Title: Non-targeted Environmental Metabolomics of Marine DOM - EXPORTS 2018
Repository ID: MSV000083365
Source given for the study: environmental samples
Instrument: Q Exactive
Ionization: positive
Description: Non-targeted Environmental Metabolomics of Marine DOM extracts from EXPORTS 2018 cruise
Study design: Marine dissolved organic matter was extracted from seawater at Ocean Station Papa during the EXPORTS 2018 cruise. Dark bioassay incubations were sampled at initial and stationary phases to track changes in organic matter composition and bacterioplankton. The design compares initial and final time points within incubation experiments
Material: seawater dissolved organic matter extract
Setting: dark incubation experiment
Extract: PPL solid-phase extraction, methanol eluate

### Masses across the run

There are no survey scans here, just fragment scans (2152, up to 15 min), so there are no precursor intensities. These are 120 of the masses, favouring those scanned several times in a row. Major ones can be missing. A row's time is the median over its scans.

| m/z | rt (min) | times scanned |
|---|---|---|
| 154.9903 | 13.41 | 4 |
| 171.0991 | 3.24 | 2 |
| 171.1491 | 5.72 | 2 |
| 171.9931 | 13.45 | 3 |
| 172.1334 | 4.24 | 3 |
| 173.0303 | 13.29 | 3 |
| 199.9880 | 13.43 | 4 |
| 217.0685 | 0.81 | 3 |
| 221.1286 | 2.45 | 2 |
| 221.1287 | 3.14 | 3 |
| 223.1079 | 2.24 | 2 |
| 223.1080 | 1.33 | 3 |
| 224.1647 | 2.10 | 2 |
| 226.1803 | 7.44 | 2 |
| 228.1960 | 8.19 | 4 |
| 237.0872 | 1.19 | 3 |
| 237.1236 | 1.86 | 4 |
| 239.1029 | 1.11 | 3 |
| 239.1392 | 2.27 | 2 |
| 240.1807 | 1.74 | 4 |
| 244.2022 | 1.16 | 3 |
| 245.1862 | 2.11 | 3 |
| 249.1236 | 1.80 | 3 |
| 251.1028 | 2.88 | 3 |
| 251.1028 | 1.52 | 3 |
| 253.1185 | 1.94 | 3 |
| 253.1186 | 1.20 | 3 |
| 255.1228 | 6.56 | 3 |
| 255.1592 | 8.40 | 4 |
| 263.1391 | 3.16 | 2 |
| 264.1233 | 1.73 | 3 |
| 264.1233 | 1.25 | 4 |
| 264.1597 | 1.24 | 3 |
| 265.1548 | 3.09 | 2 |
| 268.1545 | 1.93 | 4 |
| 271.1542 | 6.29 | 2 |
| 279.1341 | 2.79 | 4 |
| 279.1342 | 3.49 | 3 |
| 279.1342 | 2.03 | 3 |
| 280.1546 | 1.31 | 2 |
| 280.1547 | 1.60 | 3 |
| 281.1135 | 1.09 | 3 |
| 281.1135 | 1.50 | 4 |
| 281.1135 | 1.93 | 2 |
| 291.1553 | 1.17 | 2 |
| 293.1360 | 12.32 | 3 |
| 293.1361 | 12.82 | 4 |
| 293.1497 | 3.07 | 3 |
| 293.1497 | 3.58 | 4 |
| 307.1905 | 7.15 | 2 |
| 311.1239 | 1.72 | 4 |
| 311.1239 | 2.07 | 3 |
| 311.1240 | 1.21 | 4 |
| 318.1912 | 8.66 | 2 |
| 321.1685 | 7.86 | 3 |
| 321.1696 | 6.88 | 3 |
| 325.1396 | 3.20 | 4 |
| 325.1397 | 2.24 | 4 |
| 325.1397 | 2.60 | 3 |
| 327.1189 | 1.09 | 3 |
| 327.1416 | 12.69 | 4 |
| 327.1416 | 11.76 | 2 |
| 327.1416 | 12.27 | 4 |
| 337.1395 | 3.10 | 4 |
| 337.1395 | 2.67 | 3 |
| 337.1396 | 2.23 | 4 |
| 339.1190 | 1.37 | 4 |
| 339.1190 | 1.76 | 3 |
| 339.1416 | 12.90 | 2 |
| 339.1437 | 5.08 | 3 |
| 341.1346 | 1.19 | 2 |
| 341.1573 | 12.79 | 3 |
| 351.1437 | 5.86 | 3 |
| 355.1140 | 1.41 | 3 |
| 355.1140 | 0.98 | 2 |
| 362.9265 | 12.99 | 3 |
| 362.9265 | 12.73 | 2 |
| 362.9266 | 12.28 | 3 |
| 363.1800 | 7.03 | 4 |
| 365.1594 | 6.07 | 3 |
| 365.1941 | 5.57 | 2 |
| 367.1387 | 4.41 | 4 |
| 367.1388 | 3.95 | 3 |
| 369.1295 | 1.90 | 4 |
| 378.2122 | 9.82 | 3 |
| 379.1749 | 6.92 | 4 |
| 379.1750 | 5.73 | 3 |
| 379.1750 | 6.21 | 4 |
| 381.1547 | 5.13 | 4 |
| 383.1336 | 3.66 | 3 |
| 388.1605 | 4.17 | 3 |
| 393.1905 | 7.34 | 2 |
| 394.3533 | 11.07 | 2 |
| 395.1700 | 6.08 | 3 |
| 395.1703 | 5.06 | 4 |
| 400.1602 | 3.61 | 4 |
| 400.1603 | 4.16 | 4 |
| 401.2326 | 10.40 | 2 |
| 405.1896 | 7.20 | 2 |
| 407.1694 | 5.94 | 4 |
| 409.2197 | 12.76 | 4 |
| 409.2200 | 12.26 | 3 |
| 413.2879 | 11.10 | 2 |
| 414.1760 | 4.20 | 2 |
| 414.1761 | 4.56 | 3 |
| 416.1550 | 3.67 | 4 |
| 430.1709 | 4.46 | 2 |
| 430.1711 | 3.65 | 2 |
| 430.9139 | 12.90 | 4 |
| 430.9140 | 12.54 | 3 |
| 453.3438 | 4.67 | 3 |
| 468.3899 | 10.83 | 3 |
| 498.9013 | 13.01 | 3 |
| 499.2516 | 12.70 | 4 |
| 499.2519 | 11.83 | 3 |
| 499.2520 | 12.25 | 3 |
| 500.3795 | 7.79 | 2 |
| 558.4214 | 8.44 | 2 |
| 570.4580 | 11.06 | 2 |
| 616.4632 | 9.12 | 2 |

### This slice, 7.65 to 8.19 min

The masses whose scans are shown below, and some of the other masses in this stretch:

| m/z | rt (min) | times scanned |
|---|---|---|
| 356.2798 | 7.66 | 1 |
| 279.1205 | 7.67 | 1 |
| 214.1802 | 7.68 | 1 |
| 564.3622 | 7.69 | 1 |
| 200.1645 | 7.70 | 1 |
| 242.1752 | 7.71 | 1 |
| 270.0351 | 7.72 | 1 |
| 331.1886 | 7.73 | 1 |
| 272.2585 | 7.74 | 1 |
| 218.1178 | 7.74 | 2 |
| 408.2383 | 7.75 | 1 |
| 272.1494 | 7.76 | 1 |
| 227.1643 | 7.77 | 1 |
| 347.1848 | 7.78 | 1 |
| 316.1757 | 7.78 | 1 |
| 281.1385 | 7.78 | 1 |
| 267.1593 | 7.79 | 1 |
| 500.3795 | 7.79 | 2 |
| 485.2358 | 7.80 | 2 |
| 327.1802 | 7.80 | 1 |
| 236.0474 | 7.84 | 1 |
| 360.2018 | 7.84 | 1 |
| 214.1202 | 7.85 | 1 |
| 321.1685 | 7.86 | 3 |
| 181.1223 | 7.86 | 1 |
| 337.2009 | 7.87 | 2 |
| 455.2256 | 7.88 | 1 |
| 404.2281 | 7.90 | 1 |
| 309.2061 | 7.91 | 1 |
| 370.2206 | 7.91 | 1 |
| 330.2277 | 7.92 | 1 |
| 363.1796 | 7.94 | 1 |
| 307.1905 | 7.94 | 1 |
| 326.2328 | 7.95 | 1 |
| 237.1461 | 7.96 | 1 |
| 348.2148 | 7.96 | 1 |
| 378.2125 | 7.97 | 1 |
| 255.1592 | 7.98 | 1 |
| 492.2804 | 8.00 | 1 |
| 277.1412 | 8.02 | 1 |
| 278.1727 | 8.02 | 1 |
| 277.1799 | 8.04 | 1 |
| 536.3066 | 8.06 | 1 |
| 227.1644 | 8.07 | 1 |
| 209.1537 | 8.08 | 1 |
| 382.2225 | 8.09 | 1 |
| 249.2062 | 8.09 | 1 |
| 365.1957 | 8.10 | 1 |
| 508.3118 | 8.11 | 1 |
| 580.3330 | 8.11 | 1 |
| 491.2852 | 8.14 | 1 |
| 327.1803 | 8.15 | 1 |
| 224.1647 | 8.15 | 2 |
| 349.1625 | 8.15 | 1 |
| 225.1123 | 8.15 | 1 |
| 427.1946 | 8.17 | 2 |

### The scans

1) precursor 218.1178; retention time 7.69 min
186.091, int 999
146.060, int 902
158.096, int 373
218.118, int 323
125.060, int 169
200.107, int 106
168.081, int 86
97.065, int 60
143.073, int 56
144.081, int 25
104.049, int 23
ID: Fragments: 186.091 C12H12NO+, 158.096 C11H12N+, 146.060 C9H8NO+. Likely formula C13H15NO2 ([M+H]+, ion C13H16NO2+).

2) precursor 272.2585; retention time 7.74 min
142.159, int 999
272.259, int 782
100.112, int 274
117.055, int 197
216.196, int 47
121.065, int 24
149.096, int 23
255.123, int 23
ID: Fragment formulas: 216.196 C12H26NO2+, 142.159 C9H20N+, 100.112 C6H14N+. Likely formula C16H33NO2 ([M+H]+, ion C16H34NO2+).
Chance of each structure for C16H34NO2 [M]+: tributyl-(2-ethoxy-2-oxoethyl)azanium, CCCC[N+](CCCC)(CCCC)CC(=O)OCC 13%; not listed 87%

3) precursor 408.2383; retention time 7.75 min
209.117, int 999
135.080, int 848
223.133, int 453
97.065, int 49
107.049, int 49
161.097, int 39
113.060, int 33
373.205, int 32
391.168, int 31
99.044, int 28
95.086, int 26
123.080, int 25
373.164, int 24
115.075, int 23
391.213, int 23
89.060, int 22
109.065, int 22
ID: Assigned ions: 223.133 C13H19O3+, 209.117 C12H17O3+, 135.080 C9H11O+, 97.065 C6H9O+. Tentatively COCC(O)COc1ccc(C(C)(C)c2ccc(OCC(O)CO)cc2)cc1 (C22H30O6, [M+NH4]+). Likely class: Benzene and substituted derivatives.
Chance of each structure for C22H30O6 [M+NH4]+: COCC(O)COc1ccc(C(C)(C)c2ccc(OCC(O)CO)cc2)cc1 59%; COC(CO)COc1ccc(C(C)(C)c2ccc(OCC(O)CO)cc2)cc1 5%; not listed 36%

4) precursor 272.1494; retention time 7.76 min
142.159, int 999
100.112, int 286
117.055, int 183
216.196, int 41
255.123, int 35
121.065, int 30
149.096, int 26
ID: Peaks explained: 142.159 C9H20N+, 117.055 C5H9O3+, 100.112 C6H14N+. Best ion formula, uncertain: C13H22NO5+.

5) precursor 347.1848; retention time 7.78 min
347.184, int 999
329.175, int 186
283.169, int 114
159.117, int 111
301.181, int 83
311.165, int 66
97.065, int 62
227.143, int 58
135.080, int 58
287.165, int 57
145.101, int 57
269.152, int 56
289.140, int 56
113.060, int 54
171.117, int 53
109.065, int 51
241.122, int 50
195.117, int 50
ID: Peaks explained: 329.175 C20H25O4+, 283.169 C19H23O2+. Best ion formula, uncertain: C20H27O5+.

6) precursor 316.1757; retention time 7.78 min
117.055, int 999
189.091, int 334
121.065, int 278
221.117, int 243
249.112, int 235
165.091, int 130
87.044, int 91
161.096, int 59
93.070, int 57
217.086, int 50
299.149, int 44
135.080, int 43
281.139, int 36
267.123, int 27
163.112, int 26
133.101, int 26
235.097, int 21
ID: Assigned ions: 189.091 C12H13O2+, 121.065 C8H9O+, 117.055 C5H9O3+. Likely formula C15H22O6 ([M+NH4]+, ion C15H26NO6+).
Chance of each structure for C15H22O6 [M+NH4]+: methyl 2-[2-[2-(2-phenoxyethoxy)ethoxy]ethoxy]acetate, COC(=O)COCCOCCOCCOc1ccccc1 43%; not listed 57%

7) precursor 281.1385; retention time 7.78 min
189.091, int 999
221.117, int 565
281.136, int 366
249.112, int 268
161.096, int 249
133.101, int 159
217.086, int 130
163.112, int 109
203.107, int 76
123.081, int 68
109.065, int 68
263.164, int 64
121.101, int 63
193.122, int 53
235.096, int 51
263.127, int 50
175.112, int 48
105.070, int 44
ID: Appears at about the same time as scan 6, and the two masses fit one molecule, C15H22O6, as [M+NH4]+ there and [M+H-H2O]+ here. That would make the ion C15H21O5+.

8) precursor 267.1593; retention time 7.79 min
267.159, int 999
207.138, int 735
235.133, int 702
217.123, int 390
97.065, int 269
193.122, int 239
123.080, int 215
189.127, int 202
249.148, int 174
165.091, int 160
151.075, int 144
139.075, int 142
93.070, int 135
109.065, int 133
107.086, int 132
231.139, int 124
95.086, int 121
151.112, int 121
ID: Assigned product ions: 235.133 C14H19O3+, 217.123 C14H17O2+, 207.138 C13H19O2+, 97.065 C6H9O+. The ion is C15H23O4+.

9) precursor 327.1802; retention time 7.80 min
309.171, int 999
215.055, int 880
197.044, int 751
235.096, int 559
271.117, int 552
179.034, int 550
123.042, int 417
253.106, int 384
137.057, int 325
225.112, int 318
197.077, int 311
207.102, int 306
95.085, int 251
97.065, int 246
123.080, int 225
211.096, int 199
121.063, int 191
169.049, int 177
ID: Fragments: 309.171 C17H25O5+, 215.055 C9H11O6+. Likely formula C17H26O6 ([M+H]+, ion C17H27O6+).

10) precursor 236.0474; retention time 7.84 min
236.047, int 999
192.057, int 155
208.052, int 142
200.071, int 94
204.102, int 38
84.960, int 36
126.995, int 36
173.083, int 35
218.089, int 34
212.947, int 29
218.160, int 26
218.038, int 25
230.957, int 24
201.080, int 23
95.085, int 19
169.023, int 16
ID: Mass differences fit CO to 208.052, HCl to 200.071, CO2 to 192.057. Fragment formulas: 208.052 C11H11ClNO+, 200.071 C12H10NO2+, 192.057 C11H11ClN+, 126.995 C6H4ClO+. Likely formula C12H10ClNO2 ([M+H]+, ion C12H11ClNO2+).

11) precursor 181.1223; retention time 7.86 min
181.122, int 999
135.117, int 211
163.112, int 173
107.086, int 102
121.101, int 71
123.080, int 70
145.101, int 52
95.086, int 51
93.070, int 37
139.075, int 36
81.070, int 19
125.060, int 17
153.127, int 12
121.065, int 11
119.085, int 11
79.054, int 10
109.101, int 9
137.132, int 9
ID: Losses: H2O (water) to 163.112, CH2O2 (formic acid (or H2O + CO)) to 135.117, C3H6O2 (methyl acetate or propionic acid) to 107.086. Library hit: Dihydroactinidiolide; C11H16O2; [M+H]+; CC1(C)CCCC2(C)OC(=O)C=C12. (Organoheterocyclic compounds > Benzofurans)

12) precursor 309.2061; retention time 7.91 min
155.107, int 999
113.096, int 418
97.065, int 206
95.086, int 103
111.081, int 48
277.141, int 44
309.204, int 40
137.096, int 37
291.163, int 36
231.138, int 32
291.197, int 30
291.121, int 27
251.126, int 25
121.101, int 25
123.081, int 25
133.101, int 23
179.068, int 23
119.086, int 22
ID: Fragment formulas: 155.107 C9H15O2+, 113.096 C7H13O+, 97.065 C6H9O+. The ion is C18H29O4+.

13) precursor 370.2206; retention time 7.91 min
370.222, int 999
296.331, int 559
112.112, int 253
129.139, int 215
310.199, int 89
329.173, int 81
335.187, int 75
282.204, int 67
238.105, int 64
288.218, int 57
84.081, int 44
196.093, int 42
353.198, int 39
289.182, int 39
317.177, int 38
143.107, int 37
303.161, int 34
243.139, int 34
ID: Mass differences fit C2H4O2 to 310.199. Low-mass fragments fit 129.139 C7H17N2+, 112.112 C7H14N+, 84.081 C5H10N+. Formula: undetermined. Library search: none.

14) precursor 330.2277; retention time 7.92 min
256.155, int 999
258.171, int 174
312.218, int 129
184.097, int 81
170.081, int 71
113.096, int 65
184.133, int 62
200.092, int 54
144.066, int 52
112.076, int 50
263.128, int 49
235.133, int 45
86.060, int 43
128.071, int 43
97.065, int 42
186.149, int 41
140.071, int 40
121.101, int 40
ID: The ion is C17H32NO5+.

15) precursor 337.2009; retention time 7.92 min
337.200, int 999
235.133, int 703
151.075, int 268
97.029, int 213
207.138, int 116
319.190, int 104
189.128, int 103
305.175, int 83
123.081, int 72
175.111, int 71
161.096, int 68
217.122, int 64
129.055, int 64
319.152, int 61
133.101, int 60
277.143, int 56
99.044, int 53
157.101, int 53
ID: Peaks explained: 319.190 C19H27O4+, 235.133 C14H19O3+, 207.138 C13H19O2+, 189.128 C13H17O+, 151.075 C9H11O2+, 97.029 C5H5O2+. The ion is C19H29O5+.

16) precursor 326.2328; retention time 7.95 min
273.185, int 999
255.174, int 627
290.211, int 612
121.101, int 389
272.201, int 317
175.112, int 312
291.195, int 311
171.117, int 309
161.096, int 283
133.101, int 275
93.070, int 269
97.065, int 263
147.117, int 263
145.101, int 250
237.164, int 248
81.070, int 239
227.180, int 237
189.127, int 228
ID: Peaks explained: 290.211 C18H28NO2+, 273.185 C18H25O2+, 272.201 C18H26NO+, 255.174 C18H23O+, 175.112 C12H15O+, 121.101 C9H13+. The ion is C18H32NO4+.

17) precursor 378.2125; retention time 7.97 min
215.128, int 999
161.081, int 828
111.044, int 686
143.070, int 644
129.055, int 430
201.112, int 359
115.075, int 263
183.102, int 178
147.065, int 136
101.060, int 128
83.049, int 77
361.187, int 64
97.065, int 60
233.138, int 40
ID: Peaks explained: 215.128 C11H19O4+, 201.112 C10H17O4+, 161.081 C7H13O4+, 143.070 C7H11O3+, 129.055 C6H9O3+, 111.044 C6H7O2+. Likely formula C17H28O8 ([M+NH4]+, ion C17H32NO8+). Likely class: Carboxylic acids and derivatives.
Chance of each structure for C17H28O8 [M+NH4]+: COC(=O)CCCCC(=O)OCCCCOC(=O)CCCCC(=O)O (in silico) 7%; O=C(O)CCCCCC(=O)OCCCCOC(=O)CCCCC(=O)O (in silico) 4%; not listed 89%

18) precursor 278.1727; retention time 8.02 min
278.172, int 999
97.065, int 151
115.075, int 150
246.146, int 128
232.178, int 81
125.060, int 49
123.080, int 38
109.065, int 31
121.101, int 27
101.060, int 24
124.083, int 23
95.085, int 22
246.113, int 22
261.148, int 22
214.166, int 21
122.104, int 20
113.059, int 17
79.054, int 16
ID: The ion is C14H25NNaO3+. This ion alone may not settle the call.

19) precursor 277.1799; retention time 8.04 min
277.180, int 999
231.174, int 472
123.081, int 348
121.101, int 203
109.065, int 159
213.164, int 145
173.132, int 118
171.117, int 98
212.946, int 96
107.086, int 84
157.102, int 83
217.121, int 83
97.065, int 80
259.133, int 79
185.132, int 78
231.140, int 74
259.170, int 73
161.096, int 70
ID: Mass differences fit H2O to 259.170, CH2O2 to 231.174, CH2O2 + H2O to 213.164. Assigned product ions: 231.174 C16H23O+, 123.081 C8H11O+, 121.101 C9H13+. Tentatively 13-Keto-8(14)-Podocarpen-18-oic acid, CC1(C(=O)O)CCCC2(C)C3CCC(=O)C=C3CCC12 (C17H24O3, [M+H]+).
Chance of each structure for C17H24O3 [M+H]+: 13-Keto-8(14)-Podocarpen-18-oic acid, CC1(C(=O)O)CCCC2(C)C3CCC(=O)C=C3CCC12 58%; CC1(C(=O)O)CCC2C(CCC3=CC(=O)CCC32C)C1 4%; CC(C)=C1CC(C)(C(=O)O)C23CCCC12CC(=O)CC3 3%; not listed 35%

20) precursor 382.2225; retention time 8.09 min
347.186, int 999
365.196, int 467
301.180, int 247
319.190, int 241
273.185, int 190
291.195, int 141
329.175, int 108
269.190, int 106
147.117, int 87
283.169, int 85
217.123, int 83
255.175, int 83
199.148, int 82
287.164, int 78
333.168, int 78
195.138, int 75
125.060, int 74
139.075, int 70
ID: Peaks explained: 365.196 C20H29O6+, 347.186 C20H27O5+, 319.190 C19H27O4+, 301.180 C19H25O3+. Likely formula C20H28O6 ([M+NH4]+, ion C20H32NO6+).

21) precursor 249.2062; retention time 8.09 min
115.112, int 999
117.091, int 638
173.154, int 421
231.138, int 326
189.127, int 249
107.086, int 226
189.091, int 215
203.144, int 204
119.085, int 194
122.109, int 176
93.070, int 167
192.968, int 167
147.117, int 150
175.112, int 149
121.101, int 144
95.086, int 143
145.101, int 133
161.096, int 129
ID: Assigned ions: 173.154 C10H21O2+, 119.085 C9H11+, 117.091 C6H13O2+, 115.112 C7H15O+, 107.086 C8H11+, 93.070 C7H9+. Likely formula C13H28O4 ([M+H]+, ion C13H29O4+). Likely class: Organooxygen compounds.

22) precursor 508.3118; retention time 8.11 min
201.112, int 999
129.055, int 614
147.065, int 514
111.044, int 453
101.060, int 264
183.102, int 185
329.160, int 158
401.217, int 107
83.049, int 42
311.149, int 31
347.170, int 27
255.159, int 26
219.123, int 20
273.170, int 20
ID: Fragments: 201.112 C10H17O4+, 147.065 C6H11O4+, 129.055 C6H9O3+. [M+NH4]+ of C24H42O10, probably O=C(CCCCC(=O)OCCCCOC(=O)CCCCC(=O)OCCCCO)OCCCCO. Likely class: Carboxylic acids and derivatives.
Chance of each structure for C24H42O10 [M+NH4]+: O=C(CCCCC(=O)OCCCCOC(=O)CCCCC(=O)OCCCCO)OCCCCO 78%; not listed 22%

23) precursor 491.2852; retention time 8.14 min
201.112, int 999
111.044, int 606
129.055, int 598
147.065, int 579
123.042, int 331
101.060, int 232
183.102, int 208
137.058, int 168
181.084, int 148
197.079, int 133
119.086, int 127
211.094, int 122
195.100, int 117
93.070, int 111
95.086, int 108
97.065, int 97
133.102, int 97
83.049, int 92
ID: Comes out with scan 22, and the two masses fit one molecule, C24H42O10, as [M+NH4]+ there and [M+H]+ here. So this ion is probably C24H43O10+.

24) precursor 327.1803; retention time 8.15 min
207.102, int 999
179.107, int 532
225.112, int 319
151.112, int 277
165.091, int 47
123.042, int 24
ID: Assigned product ions: 225.112 C12H17O4+, 207.102 C12H15O3+, 179.107 C11H15O2+, 165.091 C10H13O2+, 151.112 C10H15O+. Likely formula C17H26O6 ([M+H]+, ion C17H27O6+).

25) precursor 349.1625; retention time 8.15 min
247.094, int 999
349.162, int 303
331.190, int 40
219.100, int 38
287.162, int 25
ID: Appears at about the same time as scan 24, and together they fit one molecule, C17H26O6, as [M+H]+ there and [M+Na]+ here. So this ion is probably C17H26NaO6+.

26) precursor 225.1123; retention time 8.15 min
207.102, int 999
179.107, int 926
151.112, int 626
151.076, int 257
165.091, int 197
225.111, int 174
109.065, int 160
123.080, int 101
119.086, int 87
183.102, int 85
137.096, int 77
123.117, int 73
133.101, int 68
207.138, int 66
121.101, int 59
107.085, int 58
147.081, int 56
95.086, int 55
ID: Fragments: 207.102 C12H15O3+, 179.107 C11H15O2+. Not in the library, but it fragments like a known compound (CC(C(=O)O)=C1CCC2(C)CCC(O)C(C)C2C1=O) offset by -42.0470 = -C3H6. Formula C12H16O4, [M+H]+. Treat the relationship as a lead only.

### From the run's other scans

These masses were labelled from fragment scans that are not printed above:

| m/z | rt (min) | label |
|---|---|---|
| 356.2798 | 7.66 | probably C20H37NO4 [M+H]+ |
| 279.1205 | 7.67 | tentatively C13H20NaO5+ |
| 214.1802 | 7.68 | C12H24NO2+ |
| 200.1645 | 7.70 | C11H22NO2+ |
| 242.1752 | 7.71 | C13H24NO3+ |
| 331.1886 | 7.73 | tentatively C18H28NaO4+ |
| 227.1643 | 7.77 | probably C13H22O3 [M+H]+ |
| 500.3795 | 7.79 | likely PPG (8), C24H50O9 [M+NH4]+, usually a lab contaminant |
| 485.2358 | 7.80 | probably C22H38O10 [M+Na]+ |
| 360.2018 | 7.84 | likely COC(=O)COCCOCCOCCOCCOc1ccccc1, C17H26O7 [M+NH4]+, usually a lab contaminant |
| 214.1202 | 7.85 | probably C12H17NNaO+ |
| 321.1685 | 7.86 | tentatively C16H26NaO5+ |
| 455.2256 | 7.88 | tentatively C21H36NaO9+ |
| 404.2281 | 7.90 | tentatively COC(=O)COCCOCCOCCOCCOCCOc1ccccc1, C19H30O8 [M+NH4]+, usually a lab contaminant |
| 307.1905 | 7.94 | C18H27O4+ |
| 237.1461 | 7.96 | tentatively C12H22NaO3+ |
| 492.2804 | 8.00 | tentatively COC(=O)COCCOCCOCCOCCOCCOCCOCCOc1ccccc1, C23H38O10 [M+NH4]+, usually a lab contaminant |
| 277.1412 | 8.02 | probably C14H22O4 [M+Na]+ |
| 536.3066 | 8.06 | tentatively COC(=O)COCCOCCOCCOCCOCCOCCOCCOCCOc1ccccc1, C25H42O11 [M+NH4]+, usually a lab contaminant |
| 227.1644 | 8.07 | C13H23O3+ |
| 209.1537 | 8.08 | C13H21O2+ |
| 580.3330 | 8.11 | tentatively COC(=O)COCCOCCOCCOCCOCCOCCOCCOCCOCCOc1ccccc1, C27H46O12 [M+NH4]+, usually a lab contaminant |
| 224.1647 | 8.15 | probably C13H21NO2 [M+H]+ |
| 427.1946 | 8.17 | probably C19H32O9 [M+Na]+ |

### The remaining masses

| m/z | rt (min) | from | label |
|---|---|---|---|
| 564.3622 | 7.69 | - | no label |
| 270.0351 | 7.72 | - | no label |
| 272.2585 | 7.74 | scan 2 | probably C16H33NO2 [M+H]+ |
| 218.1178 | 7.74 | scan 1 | probably C13H15NO2 [M+H]+ |
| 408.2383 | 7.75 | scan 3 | tentatively COCC(O)COc1ccc(C(C)(C)c2ccc(OCC(O)CO)cc2)cc1, C22H30O6 [M+NH4]+, usually a lab contaminant |
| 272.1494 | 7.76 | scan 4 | tentatively C13H22NO5+, in a PEG-type series, so probably a contaminant |
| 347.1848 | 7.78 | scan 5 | tentatively C20H27O5+ |
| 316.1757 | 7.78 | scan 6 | probably C15H22O6 [M+NH4]+, in a PEG-type series, so probably a contaminant |
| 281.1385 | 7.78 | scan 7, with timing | probably [M+H-H2O]+ of the molecule that gives 316.1757 (C15H22O6), in a PEG-type series, so probably a contaminant |
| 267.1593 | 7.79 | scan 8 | C15H23O4+ |
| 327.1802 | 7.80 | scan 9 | probably C17H26O6 [M+H]+ |
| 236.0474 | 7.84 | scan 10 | probably C12H10ClNO2 [M+H]+ |
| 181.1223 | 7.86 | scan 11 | putatively Dihydroactinidiolide, C11H16O2 [M+H]+ |
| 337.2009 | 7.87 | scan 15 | C19H29O5+ |
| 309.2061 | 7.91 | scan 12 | C18H29O4+ |
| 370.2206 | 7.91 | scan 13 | no label |
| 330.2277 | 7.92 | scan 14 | C17H32NO5+ |
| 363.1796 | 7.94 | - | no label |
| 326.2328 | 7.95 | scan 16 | C18H32NO4+ |
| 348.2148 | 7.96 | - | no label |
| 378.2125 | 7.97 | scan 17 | probably C17H28O8 [M+NH4]+ |
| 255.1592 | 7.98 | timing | probably [M+H]+ of the molecule that gives 277.1412 (C14H22O4) |
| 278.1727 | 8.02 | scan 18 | probably C14H25NNaO3+ |
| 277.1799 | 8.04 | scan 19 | tentatively 13-Keto-8(14)-Podocarpen-18-oic acid, C17H24O3 [M+H]+ |
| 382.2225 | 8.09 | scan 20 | probably C20H28O6 [M+NH4]+ |
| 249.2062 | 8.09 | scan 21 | probably C13H28O4 [M+H]+ |
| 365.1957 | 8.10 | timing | probably [M+H]+ of the molecule that gives 382.2225 (C20H28O6) |
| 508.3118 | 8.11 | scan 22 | likely O=C(CCCCC(=O)OCCCCOC(=O)CCCCC(=O)OCCCCO)OCCCCO, C24H42O10 [M+NH4]+, usually a lab contaminant |
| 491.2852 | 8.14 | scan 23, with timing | probably [M+H]+ of the molecule that gives 508.3118 (C24H42O10), usually a lab contaminant |
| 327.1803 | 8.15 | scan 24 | probably C17H26O6 [M+H]+ |
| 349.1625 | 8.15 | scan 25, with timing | probably [M+Na]+ of the molecule that gives 327.1803 (C17H26O6) |
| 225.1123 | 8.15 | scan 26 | probably C12H16O4 [M+H]+ |

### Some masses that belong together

- At 7.78 min, 2 masses probably come from one molecule, C15H22O6, in a PEG-type series, so probably a contaminant: 316.1757 [M+NH4]+ and 281.1385 [M+H-H2O]+.
- At 8.02 min, 2 masses probably come from one molecule, C14H22O4: 277.1412 [M+Na]+ and 255.1592 [M+H]+.
- At 8.09 min, 2 masses probably come from one molecule, C20H28O6: 382.2225 [M+NH4]+ and 365.1957 [M+H]+.
- At 8.11 min, 2 masses probably come from one molecule, likely O=C(CCCCC(=O)OCCCCOC(=O)CCCCC(=O)OCCCCO)OCCCCO (C24H42O10), usually a lab contaminant: 508.3118 [M+NH4]+ and 491.2852 [M+H]+.
- At 8.15 min, 2 masses probably come from one molecule, C17H26O6: 327.1803 [M+H]+ and 349.1625 [M+Na]+.